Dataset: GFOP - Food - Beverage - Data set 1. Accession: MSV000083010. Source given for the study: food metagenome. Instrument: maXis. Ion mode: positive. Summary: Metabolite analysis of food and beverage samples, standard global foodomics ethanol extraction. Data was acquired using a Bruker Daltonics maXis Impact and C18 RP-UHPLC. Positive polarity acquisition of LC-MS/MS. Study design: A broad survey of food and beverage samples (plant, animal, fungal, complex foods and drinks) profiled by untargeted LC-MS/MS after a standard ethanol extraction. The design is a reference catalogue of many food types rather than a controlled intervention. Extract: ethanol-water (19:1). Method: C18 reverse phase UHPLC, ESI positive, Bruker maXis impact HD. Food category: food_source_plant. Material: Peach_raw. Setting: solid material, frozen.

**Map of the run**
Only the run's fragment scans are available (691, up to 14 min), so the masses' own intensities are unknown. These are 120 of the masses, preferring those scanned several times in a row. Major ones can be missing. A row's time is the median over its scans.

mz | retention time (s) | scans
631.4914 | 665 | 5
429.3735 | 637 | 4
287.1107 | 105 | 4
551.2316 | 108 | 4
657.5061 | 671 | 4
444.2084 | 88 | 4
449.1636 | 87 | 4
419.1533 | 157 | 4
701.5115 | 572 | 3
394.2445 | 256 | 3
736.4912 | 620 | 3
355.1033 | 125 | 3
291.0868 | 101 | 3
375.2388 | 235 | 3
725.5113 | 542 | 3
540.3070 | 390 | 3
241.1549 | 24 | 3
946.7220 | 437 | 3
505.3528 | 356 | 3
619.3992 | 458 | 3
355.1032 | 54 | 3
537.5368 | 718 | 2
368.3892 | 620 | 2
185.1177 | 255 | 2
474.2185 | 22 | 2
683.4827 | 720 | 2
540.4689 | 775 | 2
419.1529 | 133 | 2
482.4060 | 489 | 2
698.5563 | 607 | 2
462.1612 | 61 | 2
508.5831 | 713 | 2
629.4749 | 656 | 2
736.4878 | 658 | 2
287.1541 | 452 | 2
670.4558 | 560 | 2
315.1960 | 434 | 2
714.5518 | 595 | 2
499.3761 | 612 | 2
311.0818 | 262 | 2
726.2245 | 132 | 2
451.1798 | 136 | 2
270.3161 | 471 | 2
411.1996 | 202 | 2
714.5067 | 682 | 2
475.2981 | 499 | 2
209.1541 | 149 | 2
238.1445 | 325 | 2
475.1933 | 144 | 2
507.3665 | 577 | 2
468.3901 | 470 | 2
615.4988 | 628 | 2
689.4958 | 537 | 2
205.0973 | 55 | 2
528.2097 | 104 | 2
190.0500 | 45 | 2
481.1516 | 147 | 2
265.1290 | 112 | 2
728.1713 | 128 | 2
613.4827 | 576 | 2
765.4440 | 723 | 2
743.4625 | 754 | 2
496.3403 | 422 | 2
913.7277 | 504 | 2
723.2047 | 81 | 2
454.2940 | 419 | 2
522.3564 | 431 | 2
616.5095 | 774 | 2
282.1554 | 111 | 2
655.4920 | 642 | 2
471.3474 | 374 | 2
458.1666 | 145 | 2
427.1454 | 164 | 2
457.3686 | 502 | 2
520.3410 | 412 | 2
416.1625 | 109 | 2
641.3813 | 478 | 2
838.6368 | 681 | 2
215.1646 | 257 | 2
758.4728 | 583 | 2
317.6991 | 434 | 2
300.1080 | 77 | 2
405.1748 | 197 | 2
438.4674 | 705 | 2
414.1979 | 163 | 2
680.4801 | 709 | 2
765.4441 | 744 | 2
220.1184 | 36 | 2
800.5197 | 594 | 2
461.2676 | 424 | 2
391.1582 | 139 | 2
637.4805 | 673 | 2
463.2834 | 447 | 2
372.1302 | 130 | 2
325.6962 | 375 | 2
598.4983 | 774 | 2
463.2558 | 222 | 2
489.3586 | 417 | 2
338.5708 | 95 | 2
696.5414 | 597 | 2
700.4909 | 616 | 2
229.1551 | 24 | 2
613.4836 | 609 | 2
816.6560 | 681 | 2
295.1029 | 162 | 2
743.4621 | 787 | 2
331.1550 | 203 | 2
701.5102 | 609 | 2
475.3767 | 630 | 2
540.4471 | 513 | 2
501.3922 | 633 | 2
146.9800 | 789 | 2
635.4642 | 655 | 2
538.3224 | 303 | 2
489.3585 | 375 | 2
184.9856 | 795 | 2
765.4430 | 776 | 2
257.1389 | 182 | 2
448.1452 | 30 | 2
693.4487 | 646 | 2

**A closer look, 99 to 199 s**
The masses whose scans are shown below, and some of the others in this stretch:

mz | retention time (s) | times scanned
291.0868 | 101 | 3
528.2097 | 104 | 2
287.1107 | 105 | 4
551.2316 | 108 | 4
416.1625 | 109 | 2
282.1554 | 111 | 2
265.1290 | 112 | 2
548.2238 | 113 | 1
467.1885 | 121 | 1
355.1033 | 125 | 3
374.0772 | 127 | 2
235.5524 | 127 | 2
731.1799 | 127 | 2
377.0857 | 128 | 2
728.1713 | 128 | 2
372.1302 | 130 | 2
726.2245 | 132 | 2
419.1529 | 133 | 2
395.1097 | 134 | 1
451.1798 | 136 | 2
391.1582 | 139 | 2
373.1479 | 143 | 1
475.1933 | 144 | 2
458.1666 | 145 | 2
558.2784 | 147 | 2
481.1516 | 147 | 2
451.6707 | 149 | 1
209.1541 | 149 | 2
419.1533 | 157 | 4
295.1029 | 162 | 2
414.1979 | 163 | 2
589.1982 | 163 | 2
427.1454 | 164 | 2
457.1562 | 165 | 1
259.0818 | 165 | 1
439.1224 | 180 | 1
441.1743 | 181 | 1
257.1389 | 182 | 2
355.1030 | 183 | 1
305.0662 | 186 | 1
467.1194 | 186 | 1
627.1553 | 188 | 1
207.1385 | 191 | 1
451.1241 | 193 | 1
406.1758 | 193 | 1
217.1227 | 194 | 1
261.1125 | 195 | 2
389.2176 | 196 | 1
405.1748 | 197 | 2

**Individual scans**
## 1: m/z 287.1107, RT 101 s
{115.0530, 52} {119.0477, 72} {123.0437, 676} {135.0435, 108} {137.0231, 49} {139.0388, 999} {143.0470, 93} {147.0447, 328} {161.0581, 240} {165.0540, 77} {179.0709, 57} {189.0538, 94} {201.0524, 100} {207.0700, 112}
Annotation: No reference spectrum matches. Tentative formulas, best first: C11H20NaO7+ 0.33. By mass alone: 139.0388 C7H7O3+.

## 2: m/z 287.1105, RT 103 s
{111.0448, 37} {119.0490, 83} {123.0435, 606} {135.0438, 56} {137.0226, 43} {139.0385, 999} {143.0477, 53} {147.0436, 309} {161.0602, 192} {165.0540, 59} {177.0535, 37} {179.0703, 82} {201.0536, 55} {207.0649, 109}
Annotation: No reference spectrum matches. Tentative formulas, best first: C11H20NaO7+ 0.33.

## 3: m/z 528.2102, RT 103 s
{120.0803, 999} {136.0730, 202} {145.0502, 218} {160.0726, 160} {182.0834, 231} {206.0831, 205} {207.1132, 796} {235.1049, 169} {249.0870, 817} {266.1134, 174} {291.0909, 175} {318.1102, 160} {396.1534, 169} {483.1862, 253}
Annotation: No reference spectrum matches. Formula: undetermined. Neutral losses: CH3NO to 483.1862. By mass alone: 120.0803 C8H10N+. Commonly read as 120.0803 (phenylalanine immonium), though other structures fit.

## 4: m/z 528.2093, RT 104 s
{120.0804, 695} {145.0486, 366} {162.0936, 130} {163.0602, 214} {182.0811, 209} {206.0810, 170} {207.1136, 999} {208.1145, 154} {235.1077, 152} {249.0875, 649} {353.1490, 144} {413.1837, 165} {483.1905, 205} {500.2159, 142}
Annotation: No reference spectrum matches. Formula: undetermined. By mass alone: 120.0804 C8H10N+. Commonly read as 120.0804 (phenylalanine immonium), though other structures fit.

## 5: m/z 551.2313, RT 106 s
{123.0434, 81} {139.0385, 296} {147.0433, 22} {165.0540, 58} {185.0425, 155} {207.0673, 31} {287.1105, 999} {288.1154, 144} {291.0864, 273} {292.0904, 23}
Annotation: Tentative composition C22H40NaO14+. (p = 0.70).
Annotated peaks: m/z 291.0864 C15H15O6+; m/z 287.1105 C11H20NaO7+; m/z 185.0425 C6H10NaO5+; m/z 165.0540 C9H9O3+; m/z 139.0385 C7H7O3+; m/z 123.0434 C7H7O2+

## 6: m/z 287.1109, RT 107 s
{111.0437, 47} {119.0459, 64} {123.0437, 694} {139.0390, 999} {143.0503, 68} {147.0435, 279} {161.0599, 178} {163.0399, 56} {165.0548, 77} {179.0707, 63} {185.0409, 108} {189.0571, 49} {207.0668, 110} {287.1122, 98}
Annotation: Likely formula C11H20O7 ([M+Na]+, ion C11H20NaO7+). This ion alone may not settle the call. (p = 0.88).
Annotated peaks: m/z 287.1122 precursor; m/z 179.0707 C10H11O3+; m/z 165.0548 C9H9O3+; m/z 163.0399 C9H7O3+; m/z 161.0599 C10H9O2+; m/z 147.0435 C9H7O2+; m/z 139.0390 C7H7O3+; m/z 123.0437 C7H7O2+; m/z 119.0459 C6H8NaO+; m/z 111.0437 C6H7O2+

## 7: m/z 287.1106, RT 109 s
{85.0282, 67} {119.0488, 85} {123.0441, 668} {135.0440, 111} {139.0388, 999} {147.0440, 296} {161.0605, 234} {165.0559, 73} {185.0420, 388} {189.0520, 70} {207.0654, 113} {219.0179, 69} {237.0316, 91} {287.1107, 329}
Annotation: Likely formula C11H20O7 ([M+Na]+, ion C11H20NaO7+). This ion alone may not settle the call. (p = 0.91).
Annotated peaks: m/z 287.1107 precursor; m/z 185.0420 C6H10NaO5+; m/z 161.0605 C10H9O2+; m/z 147.0440 C9H7O2+; m/z 139.0388 C7H7O3+; m/z 135.0440 C8H7O2+; m/z 123.0441 C7H7O2+; m/z 119.0488 C8H7O+; m/z 85.0282 C4H5O2+

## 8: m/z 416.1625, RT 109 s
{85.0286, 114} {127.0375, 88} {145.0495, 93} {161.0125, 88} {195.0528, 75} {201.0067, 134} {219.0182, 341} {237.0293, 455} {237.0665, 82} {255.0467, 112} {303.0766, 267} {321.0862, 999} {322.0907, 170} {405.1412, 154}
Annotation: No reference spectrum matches. Tentative formulas, best first: C21H23FN3O5+ 0.26. By mass alone: 85.0286 C4H5O2+.

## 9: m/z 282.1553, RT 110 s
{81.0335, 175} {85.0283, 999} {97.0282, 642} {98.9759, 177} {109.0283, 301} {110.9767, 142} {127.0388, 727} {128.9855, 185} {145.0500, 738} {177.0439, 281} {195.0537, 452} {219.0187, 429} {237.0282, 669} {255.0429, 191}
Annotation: Likely formula C11H20O7 ([M+NH4]+, ion C11H24NO7+). (p = 0.97).
Annotated peaks: m/z 145.0500 C6H9O4+; m/z 127.0388 C6H7O3+; m/z 109.0283 C6H5O2+; m/z 97.0282 C5H5O2+; m/z 85.0283 C4H5O2+; m/z 81.0335 C5H5O+

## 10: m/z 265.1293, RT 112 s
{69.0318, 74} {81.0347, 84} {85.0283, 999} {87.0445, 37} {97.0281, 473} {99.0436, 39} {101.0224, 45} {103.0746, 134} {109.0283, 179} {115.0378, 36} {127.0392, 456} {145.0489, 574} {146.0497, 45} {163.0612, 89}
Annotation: Elutes with scan 9, and together they fit one molecule, C11H20O7, as [M+NH4]+ there and [M+H]+ here. The ion is then C11H21O7+.
Annotated peaks: m/z 145.0489 C6H9O4+; m/z 127.0392 C6H7O3+; m/z 109.0283 C6H5O2+; m/z 103.0746 C5H11O2+; m/z 101.0224 C4H5O3+; m/z 97.0281 C5H5O2+; m/z 85.0283 C4H5O2+

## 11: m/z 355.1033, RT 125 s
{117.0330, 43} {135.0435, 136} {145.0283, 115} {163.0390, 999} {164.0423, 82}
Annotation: [M+H]+, C16H18O9, O=C(C=Cc1ccc(O)c(O)c1)OC1CC(O)(C(=O)O)CC(O)C1O, Chlorogenic Acid [level 2] The spectrum does not separate it from Cryptochlorogenic acid (O=C(C=Cc1ccc(O)c(O)c1)OC1C(O)CC(O)(C(=O)O)CC1O).
Annotated peaks: m/z 163.0390 C9H7O3+; m/z 145.0283 C9H5O2+; m/z 135.0435 C8H7O2+; m/z 117.0330 C8H5O+

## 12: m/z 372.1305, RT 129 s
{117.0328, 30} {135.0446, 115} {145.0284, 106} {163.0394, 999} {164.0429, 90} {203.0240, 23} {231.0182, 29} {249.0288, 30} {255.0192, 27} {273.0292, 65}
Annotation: Appears at about the same time as scan 11, and together they fit one molecule, C16H18O9, as [M+H]+ there and [M+NH4]+ here. Neutral formula C16H18O9 ([M+NH4]+); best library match Chlorogenic Acid, SMILES c1c(C=CC(=O)OC2CC(O)(C(=O)O)CC(O)C2O)ccc(O)c1O.
Annotated peaks: m/z 163.0394 C9H7O3+ caffeoyl acylium; m/z 145.0284 C9H5O2+; m/z 135.0446 C8H7O2+ from *C=Cc1ccc(O)c(O)c1; m/z 117.0328 C8H5O+

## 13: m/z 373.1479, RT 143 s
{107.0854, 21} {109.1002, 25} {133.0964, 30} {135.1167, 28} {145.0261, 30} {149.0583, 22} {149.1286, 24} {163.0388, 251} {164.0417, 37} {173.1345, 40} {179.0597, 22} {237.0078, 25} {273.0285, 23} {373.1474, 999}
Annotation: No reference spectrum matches. Formula: undetermined. By mass alone: 149.1286 C6H17N2O2+, 135.1167 C10H15+, 133.0964 C5H13N2O2+, 107.0854 C8H11+.

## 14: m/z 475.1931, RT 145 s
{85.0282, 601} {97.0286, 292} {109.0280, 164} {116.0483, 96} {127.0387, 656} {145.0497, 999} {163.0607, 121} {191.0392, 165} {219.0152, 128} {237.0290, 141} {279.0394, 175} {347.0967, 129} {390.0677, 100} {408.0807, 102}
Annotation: Tentative: amygdalin (C20H27NO11, [M+NH4]+), N#CC(OC1OC(COC2OC(CO)C(O)C(O)C2O)C(O)C(O)C1O)c1ccccc1, or a close isomer.
Annotated peaks: m/z 163.0607 C6H11O5+; m/z 145.0497 C6H9O4+; m/z 127.0387 C6H7O3+; m/z 109.0280 C6H5O2+; m/z 97.0286 C5H5O2+; m/z 85.0282 C4H5O2+

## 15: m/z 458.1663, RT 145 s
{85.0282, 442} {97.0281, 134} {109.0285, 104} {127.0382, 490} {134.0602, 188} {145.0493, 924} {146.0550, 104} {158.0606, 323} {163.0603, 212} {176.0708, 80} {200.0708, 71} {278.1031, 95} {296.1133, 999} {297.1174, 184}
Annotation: Appears at about the same time as scan 14, and together they fit one molecule, C20H27NO11, as [M+NH4]+ there and [M+H]+ here. Level 2: amygdalin | C20H27NO11 | [M+H]+ | N#CC(OC1OC(COC2OC(CO)C(O)C(O)C2O)C(O)C(O)C1O)c1ccccc1 Regioisomers cannot be ruled out by MS2.
Annotated peaks: m/z 296.1133 C14H18NO6+; m/z 278.1031 C14H16NO5+; m/z 200.0708 C12H10NO2+; m/z 176.0708 C10H10NO2+; m/z 163.0603 C6H11O5+; m/z 158.0606 C10H8NO+; m/z 145.0493 C6H9O4+; m/z 134.0602 C8H8NO+; m/z 127.0382 C6H7O3+; m/z 109.0285 C6H5O2+; m/z 97.0281 C5H5O2+; m/z 85.0282 C4H5O2+

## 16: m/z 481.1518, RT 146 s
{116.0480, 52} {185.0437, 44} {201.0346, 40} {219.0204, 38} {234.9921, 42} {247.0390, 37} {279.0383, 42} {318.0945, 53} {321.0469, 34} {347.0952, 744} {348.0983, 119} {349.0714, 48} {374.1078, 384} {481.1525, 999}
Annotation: [M+Na]+ of C20H27NO11; a weak lead is amygdalin, N#CC(OC1OC(COC2OC(CO)C(O)C(O)C2O)C(O)C(O)C1O)c1ccccc1 or something close to it. The selected precursor is its M+1 isotope peak. (p = 0.60)

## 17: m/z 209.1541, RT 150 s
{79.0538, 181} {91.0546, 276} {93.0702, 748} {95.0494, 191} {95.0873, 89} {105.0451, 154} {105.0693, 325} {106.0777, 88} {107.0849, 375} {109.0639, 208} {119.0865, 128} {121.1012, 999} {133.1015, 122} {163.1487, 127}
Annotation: The ion is C13H21O2+. (p = 1.00).
Annotated peaks: m/z 163.1487 C12H19+; m/z 133.1015 C10H13+; m/z 121.1012 C9H13+; m/z 109.0639 C7H9O+; m/z 107.0849 C8H11+; m/z 105.0693 C8H9+; m/z 95.0494 C6H7O+; m/z 93.0702 C7H9+; m/z 91.0546 C7H7+; m/z 79.0538 C6H7+

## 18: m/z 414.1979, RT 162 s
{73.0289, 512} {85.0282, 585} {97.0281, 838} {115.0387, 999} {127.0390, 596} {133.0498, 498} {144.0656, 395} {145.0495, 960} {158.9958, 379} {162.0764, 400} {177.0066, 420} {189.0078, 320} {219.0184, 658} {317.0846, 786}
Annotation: The ion is C16H32NO11+. (p = 0.99).
Annotated peaks: m/z 162.0764 C6H12NO4+; m/z 145.0495 C6H9O4+; m/z 133.0498 C5H9O4+; m/z 127.0390 C6H7O3+; m/z 115.0387 C5H7O3+; m/z 97.0281 C5H5O2+; m/z 85.0282 C4H5O2+; m/z 73.0289 C3H5O2+

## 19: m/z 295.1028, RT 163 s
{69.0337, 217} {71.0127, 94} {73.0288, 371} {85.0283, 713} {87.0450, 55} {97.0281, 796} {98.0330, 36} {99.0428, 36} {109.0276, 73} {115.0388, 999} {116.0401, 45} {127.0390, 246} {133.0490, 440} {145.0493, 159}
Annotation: The ion is C11H19O9+. (p = 1.00).
Annotated peaks: m/z 145.0493 C6H9O4+; m/z 133.0490 C5H9O4+; m/z 127.0390 C6H7O3+; m/z 115.0388 C5H7O3+; m/z 109.0276 C6H5O2+; m/z 97.0281 C5H5O2+; m/z 87.0450 C4H7O2+; m/z 85.0283 C4H5O2+; m/z 73.0288 C3H5O2+; m/z 71.0127 C3H3O2+; m/z 69.0337 C4H5O+

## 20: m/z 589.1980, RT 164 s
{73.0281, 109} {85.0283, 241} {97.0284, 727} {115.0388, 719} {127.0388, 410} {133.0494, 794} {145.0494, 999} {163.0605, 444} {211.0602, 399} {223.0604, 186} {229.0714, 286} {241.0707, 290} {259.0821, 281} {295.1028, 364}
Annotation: The ion is C22H37O18+. (p = 0.98). Class: Organooxygen compounds.
Annotated peaks: m/z 295.1028 C11H19O9+; m/z 259.0821 C11H15O7+; m/z 241.0707 C11H13O6+; m/z 229.0714 C10H13O6+; m/z 223.0604 C11H11O5+; m/z 211.0602 C10H11O5+; m/z 163.0605 C6H11O5+; m/z 145.0494 C6H9O4+; m/z 133.0494 C5H9O4+; m/z 127.0388 C6H7O3+; m/z 115.0388 C5H7O3+; m/z 97.0284 C5H5O2+; m/z 85.0283 C4H5O2+; m/z 73.0281 C3H5O2+

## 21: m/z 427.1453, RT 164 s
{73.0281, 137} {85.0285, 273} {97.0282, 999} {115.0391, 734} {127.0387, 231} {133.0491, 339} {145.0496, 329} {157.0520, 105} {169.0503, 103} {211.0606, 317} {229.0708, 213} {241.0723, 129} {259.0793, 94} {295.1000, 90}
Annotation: The ion is C16H27O13+. (p = 0.98).
Annotated peaks: m/z 229.0708 C10H13O6+; m/z 211.0606 C10H11O5+; m/z 169.0503 C8H9O4+; m/z 145.0496 C6H9O4+; m/z 133.0491 C5H9O4+; m/z 127.0387 C6H7O3+; m/z 115.0391 C5H7O3+; m/z 97.0282 C5H5O2+; m/z 85.0285 C4H5O2+; m/z 73.0281 C3H5O2+

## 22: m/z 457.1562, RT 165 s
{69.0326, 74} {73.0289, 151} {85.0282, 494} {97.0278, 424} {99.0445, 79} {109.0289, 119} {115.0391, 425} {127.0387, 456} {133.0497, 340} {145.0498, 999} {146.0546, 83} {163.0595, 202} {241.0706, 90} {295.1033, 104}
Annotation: The ion is C17H29O14+. (p = 0.97).
Annotated peaks: m/z 295.1033 C11H19O9+; m/z 241.0706 C11H13O6+; m/z 163.0595 C6H11O5+; m/z 145.0498 C6H9O4+; m/z 133.0497 C5H9O4+; m/z 127.0387 C6H7O3+; m/z 115.0391 C5H7O3+; m/z 109.0289 C6H5O2+; m/z 99.0445 C5H7O2+; m/z 97.0278 C5H5O2+; m/z 85.0282 C4H5O2+; m/z 73.0289 C3H5O2+; m/z 69.0326 C4H5O+

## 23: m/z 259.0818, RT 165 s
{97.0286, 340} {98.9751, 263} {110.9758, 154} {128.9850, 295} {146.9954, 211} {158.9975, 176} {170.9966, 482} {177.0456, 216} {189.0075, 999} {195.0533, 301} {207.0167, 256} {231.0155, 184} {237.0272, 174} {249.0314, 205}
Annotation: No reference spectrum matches. Formula: undetermined. Neutral losses: C6H10O5 to 97.0286. By mass alone: 97.0286 C5H5O2+.

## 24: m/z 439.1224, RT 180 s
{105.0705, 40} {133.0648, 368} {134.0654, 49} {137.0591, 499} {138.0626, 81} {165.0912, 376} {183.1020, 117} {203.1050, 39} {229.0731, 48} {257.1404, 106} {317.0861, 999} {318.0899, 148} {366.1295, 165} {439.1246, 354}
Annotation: Likely formula C20H22O11 ([M+H]+, ion C20H23O11+). A better scan would help confirm this. (p = 0.76).
Annotated peaks: m/z 439.1246 precursor; m/z 366.1295 C18H22O8+•; m/z 317.0861 C13H17O9+; m/z 183.1020 C10H15O3+; m/z 165.0912 C10H13O2+; m/z 137.0591 C8H9O2+; m/z 133.0648 C9H9O+; m/z 105.0705 C8H9+
Possible structures for C20H22O11 [M+H]+ (probability): Oc1ccc(C2Oc3cc(OC4OC(O)C(O)C(O)C4O)cc(O)c3CC2O)cc1O (in silico), p=8%; Loquatoside, Oc1cc(O)c2c(c1)OC(c1ccc(O)c(O)c1)C(OC1OCC(O)C(O)C1O)C2O, p=4%; none of these, p=88%

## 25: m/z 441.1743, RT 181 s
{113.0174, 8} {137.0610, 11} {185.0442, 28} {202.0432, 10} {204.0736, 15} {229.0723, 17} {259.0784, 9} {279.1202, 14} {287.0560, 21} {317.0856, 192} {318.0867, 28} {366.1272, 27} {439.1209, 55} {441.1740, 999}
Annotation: Likely formula C19H30O10 ([M+Na]+, ion C19H30NaO10+). (p = 0.95).
Annotated peaks: m/z 441.1740 precursor; m/z 366.1272 C16H23NaO8+•; m/z 279.1202 C13H20NaO5+; m/z 259.0784 C9H16NaO7+; m/z 185.0442 C8H9O5+
Possible structures for C19H30O10 [M+Na]+ (probability): OC1COC(OCC2OC(OC=C3CCC4CC3C4)C(O)C(O)C2O)C(O)C1O, p=16%; none of these, p=84%

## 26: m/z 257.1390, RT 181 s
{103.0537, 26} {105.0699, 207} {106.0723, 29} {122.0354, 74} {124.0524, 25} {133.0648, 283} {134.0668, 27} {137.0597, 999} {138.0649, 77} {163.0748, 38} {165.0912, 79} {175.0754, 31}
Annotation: Likely formula C13H20O5 ([M+H]+, ion C13H21O5+). (p = 0.98).
Annotated peaks: m/z 165.0912 C10H13O2+; m/z 137.0597 C8H9O2+; m/z 133.0648 C9H9O+; m/z 105.0699 C8H9+
Possible structures for C13H20O5 [M+H]+ (probability): 2-[4-(3-Hydroxypropyl)-2-methoxyphenoxy]-1,3-propanediol, COc1cc(CCCO)ccc1OC(CO)CO, p=50%; none of these, p=50%

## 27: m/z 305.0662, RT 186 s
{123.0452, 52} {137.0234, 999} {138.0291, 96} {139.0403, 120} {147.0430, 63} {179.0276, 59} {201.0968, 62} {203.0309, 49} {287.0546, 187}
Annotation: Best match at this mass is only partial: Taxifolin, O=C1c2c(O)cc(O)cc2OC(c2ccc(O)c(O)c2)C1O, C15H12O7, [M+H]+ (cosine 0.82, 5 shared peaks). Formula: undetermined. Neutral losses: H2O to 287.0546.

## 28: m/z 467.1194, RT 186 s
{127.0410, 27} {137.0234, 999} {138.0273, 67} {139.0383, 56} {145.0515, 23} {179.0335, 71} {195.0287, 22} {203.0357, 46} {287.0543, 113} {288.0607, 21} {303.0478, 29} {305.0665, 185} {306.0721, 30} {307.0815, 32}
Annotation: Likely formula C21H22O12 ([M+H]+, ion C21H23O12+). (p = 0.97).
Annotated peaks: m/z 305.0665 C15H13O7+; m/z 287.0543 C15H11O6+; m/z 179.0335 C9H7O4+; m/z 139.0383 C7H7O3+; m/z 137.0234 C7H5O3+

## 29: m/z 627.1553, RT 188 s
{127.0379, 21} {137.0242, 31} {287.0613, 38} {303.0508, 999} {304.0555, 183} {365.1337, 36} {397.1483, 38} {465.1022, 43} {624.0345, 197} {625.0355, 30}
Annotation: The ion is C27H31O17+. (p = 0.99).
Annotated peaks: m/z 465.1022 C21H21O12+; m/z 303.0508 C15H11O7+
Possible structures (probability): Delphinidin 3,5-diglucoside, OCC1OC(Oc2cc3c(OC4OC(CO)C(O)C(O)C4O)cc(O)cc3[o+]c2-c2cc(O)c(O)c(O)c2)C(O)C(O)C1O as [M]+, p=18%; q-Gal-glu, O=c1c(OC2OC(CO)C(O)C(O)C2O)c(-c2ccc(O)c(O)c2)oc2cc(OC3OC(CO)C(O)C(O)C3O)cc(O)c12 as [M+H]+, p=8%; none of these, p=74%

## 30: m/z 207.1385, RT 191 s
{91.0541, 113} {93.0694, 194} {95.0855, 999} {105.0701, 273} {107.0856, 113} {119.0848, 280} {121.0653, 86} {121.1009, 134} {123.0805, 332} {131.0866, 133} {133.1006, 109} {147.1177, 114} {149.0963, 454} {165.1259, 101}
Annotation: The ion is C13H19O2+. (p = 1.00).
Annotated peaks: m/z 149.0963 C10H13O+; m/z 147.1177 C11H15+; m/z 133.1006 C10H13+; m/z 123.0805 C8H11O+; m/z 121.1009 C9H13+; m/z 121.0653 C8H9O+; m/z 119.0848 C9H11+; m/z 107.0856 C8H11+; m/z 105.0701 C8H9+; m/z 95.0855 C7H11+; m/z 93.0694 C7H9+; m/z 91.0541 C7H7+

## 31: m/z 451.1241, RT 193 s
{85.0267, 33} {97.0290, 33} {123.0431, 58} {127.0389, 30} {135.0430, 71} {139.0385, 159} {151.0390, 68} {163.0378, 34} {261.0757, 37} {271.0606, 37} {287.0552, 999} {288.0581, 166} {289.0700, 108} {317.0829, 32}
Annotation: Likely formula C21H22O11 ([M+H]+, ion C21H23O11+). (p = 0.78).
Annotated peaks: m/z 289.0700 C15H13O6+; m/z 287.0552 C15H11O6+; m/z 151.0390 C8H7O3+; m/z 139.0385 C7H7O3+; m/z 135.0430 C8H7O2+; m/z 123.0431 C7H7O2+
Possible structures for C21H22O11 [M+H]+ (probability): Astilbin, CC1OC(OC2C(=O)c3c(O)cc(O)cc3OC2c2ccc(O)c(O)c2)C(O)C(O)C1O, p=20%; OCC1OC(OC2=Cc3c(O)cc(O)cc3OC2c2ccc(O)c(O)c2)C(O)C(O)C1O, p=4%; none of these, p=76%

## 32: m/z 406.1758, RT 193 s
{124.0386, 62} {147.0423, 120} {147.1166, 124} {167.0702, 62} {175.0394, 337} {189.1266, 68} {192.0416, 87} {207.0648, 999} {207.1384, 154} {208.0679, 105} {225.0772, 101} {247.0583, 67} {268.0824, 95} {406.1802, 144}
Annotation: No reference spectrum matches. Formula: undetermined. By mass alone: 147.1166 C11H15+.

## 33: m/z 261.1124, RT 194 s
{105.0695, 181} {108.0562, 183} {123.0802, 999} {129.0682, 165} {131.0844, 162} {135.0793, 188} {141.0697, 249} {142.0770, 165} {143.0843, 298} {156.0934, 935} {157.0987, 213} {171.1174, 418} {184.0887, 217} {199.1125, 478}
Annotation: The ion is C15H17O4+. (p = 1.00).
Annotated peaks: m/z 199.1125 C14H15O+; m/z 184.0887 C13H12O+•; m/z 171.1174 C13H15+; m/z 156.0934 C12H12+•; m/z 142.0770 C11H10+•; m/z 141.0697 C11H9+; m/z 123.0802 C8H11O+; m/z 108.0562 C7H8O+•; m/z 105.0695 C8H9+

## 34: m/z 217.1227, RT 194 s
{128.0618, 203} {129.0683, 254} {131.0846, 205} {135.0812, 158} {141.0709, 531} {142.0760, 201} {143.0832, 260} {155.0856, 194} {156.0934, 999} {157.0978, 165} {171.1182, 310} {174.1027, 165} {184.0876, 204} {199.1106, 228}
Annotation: The ion is C14H17O2+. (p = 1.00).
Annotated peaks: m/z 184.0876 C13H12O+•; m/z 156.0934 C12H12+•; m/z 155.0856 C12H11+; m/z 135.0812 C9H11O+; m/z 131.0846 C10H11+; m/z 128.0618 C10H8+•

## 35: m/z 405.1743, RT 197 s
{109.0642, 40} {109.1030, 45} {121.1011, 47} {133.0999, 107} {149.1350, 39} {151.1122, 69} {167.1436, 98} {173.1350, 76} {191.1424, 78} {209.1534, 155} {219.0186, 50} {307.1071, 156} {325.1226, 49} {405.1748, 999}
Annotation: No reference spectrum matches. Formula: undetermined. By mass alone: 167.1436 C11H19O+, 151.1122 C10H15O+, 121.1011 C9H13+.

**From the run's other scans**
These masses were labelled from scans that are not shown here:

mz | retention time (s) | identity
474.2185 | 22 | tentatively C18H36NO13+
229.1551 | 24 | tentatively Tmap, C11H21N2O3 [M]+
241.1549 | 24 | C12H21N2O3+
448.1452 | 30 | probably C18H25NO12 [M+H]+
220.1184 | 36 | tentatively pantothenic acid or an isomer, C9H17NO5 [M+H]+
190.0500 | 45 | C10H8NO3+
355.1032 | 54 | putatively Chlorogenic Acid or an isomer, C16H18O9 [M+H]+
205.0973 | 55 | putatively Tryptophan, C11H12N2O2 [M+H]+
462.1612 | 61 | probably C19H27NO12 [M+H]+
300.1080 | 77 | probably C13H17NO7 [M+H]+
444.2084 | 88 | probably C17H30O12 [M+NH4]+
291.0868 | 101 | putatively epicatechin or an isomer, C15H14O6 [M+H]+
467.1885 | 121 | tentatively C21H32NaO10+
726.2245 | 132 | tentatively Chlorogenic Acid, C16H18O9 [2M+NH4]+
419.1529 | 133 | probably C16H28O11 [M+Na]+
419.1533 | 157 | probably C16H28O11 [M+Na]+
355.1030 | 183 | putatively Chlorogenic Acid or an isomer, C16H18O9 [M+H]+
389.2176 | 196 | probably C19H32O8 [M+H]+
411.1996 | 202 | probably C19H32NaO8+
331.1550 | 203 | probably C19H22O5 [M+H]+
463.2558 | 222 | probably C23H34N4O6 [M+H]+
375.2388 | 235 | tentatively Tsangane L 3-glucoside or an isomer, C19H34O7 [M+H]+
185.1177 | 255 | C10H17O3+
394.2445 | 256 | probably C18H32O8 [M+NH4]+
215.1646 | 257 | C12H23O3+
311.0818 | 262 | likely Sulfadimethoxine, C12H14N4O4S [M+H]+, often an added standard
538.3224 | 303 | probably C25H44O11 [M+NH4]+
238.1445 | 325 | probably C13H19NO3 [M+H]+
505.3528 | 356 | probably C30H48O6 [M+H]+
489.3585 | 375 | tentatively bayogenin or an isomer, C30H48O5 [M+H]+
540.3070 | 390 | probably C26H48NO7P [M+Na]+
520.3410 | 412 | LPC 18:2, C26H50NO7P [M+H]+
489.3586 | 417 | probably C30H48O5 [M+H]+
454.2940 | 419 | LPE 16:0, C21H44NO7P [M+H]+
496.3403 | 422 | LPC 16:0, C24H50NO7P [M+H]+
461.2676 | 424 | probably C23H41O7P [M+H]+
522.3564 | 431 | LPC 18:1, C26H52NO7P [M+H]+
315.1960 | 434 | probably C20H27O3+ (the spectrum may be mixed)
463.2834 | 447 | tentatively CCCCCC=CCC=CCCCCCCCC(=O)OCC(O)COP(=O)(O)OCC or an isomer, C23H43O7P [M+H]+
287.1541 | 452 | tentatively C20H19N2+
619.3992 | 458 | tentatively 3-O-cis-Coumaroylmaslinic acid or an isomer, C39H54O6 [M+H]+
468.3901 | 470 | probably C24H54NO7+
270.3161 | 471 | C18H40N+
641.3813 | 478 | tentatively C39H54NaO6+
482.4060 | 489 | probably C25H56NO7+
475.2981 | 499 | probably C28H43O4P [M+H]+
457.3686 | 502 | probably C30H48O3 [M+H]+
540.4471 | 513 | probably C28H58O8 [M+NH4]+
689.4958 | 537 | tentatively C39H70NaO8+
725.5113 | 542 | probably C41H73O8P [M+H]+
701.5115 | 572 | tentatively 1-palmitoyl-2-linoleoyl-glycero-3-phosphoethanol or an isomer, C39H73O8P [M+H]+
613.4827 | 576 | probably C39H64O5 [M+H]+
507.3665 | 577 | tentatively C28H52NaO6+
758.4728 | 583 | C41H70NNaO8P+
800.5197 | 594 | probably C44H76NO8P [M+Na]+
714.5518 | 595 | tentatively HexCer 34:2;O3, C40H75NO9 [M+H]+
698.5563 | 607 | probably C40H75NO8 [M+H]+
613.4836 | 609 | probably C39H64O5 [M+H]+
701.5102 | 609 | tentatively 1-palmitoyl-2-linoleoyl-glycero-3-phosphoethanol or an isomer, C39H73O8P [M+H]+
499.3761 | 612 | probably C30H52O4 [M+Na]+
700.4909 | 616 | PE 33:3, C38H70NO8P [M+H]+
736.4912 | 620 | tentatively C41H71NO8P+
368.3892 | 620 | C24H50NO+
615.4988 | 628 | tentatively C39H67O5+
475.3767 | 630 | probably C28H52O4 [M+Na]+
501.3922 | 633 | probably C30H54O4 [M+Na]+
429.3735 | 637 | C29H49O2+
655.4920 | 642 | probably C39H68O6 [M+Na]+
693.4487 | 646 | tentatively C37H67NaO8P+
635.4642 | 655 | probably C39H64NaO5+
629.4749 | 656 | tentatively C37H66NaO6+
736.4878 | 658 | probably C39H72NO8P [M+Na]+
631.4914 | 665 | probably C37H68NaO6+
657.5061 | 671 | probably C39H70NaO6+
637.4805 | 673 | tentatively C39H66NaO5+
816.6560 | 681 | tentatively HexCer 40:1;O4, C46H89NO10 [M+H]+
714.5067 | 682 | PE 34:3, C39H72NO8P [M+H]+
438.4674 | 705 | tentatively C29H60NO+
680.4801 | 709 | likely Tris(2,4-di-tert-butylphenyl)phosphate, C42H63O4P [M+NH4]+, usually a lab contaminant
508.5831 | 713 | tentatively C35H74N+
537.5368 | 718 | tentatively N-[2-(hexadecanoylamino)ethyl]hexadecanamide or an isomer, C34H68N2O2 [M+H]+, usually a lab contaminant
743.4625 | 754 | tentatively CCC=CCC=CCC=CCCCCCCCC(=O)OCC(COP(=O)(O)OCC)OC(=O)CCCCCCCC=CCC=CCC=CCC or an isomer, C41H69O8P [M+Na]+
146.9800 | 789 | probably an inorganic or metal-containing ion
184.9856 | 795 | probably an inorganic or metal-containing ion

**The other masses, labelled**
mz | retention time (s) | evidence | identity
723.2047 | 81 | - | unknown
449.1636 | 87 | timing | probably [M+Na]+ of the molecule that gives 444.2084 (C17H30O12)
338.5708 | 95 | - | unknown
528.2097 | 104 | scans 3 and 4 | unknown
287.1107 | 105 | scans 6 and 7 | probably C11H20O7 [M+Na]+
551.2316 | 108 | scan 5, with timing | probably [2M+Na]+ of the molecule that gives 265.1290 (C11H20O7)
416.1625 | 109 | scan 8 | unknown
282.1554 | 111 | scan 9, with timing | probably [M+NH4]+ of the molecule that gives 265.1290 (C11H20O7)
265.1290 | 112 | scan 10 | probably C11H20O7 [M+H]+
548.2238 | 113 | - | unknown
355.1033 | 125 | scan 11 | putatively Chlorogenic Acid or an isomer, C16H18O9 [M+H]+
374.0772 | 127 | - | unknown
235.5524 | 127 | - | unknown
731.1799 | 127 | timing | probably [2M+Na]+ of the molecule that gives 355.1033 (putatively Chlorogenic Acid or an isomer)
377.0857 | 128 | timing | probably [M+Na]+ of the molecule that gives 355.1033 (putatively Chlorogenic Acid or an isomer)
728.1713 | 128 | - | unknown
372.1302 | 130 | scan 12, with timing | probably [M+NH4]+ of the molecule that gives 355.1033 (putatively Chlorogenic Acid or an isomer)
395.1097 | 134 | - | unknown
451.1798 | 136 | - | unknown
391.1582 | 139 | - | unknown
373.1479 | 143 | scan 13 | unknown
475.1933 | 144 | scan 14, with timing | probably [M+NH4]+ of the molecule that gives 458.1666 (putatively amygdalin or an isomer)
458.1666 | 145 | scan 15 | putatively amygdalin or an isomer, C20H27NO11 [M+H]+
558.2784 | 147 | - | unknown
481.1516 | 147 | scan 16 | perhaps an isotope peak of C20H27NNaO11+
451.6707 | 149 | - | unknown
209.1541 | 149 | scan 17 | C13H21O2+
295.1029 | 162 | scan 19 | C11H19O9+
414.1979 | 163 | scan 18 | C16H32NO11+
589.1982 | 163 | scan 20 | C22H37O18+
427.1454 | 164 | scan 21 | C16H27O13+
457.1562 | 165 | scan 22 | C17H29O14+
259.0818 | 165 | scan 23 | unknown
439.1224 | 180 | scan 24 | probably C20H22O11 [M+H]+
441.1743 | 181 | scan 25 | probably C19H30O10 [M+Na]+
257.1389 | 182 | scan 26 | probably C13H20O5 [M+H]+
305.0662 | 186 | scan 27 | unknown
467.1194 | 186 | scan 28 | probably C21H22O12 [M+H]+
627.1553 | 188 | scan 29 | C27H31O17+
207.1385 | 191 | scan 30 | C13H19O2+
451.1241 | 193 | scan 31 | probably C21H22O11 [M+H]+
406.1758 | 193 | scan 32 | unknown
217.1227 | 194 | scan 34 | C14H17O2+
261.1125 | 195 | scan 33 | C15H17O4+
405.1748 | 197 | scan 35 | unknown
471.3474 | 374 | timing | probably [M+H-H2O]+ of the molecule that gives 489.3585 (tentatively bayogenin or an isomer)
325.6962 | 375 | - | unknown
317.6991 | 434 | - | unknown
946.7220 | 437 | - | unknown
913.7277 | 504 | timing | probably [2M+H]+ of the molecule that gives 457.3686 (C30H48O3)
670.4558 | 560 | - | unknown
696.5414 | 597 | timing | probably [M+H-H2O]+ of the molecule that gives 714.5518 (tentatively HexCer 34:2;O3)
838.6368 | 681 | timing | probably [M+Na]+ of the molecule that gives 816.6560 (tentatively HexCer 40:1;O4)
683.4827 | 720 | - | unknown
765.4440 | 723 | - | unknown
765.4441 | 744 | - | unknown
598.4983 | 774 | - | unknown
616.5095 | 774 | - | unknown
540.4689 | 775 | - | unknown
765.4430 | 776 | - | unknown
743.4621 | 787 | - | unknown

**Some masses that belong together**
- At 88 s, 2 masses probably come from one molecule, C17H30O12: 444.2084 [M+NH4]+ and 449.1636 [M+Na]+.
- At 112 s, 3 masses probably come from one molecule, C11H20O7: 265.1290 [M+H]+, 282.1554 [M+NH4]+ and 551.2316 [2M+Na]+.
- At 125 s, 4 masses probably come from one molecule, putatively Chlorogenic Acid or an isomer (C16H18O9): 355.1033 [M+H]+, 377.0857 [M+Na]+, 372.1302 [M+NH4]+ and 731.1799 [2M+Na]+.
- At 145 s, 2 masses probably come from one molecule, putatively amygdalin or an isomer (C20H27NO11): 458.1666 [M+H]+ and 475.1933 [M+NH4]+.
- At 375 s, 2 masses probably come from one molecule, tentatively bayogenin or an isomer (C30H48O5): 489.3585 [M+H]+ and 471.3474 [M+H-H2O]+.
- At 502 s, 2 masses probably come from one molecule, C30H48O3: 457.3686 [M+H]+ and 913.7277 [2M+H]+.
- At 595 s, 2 masses probably come from one molecule, tentatively HexCer 34:2;O3 (C40H75NO9): 714.5518 [M+H]+ and 696.5414 [M+H-H2O]+.
- At 681 s, 2 masses probably come from one molecule, tentatively HexCer 40:1;O4 (C46H89NO10): 816.6560 [M+H]+ and 838.6368 [M+Na]+.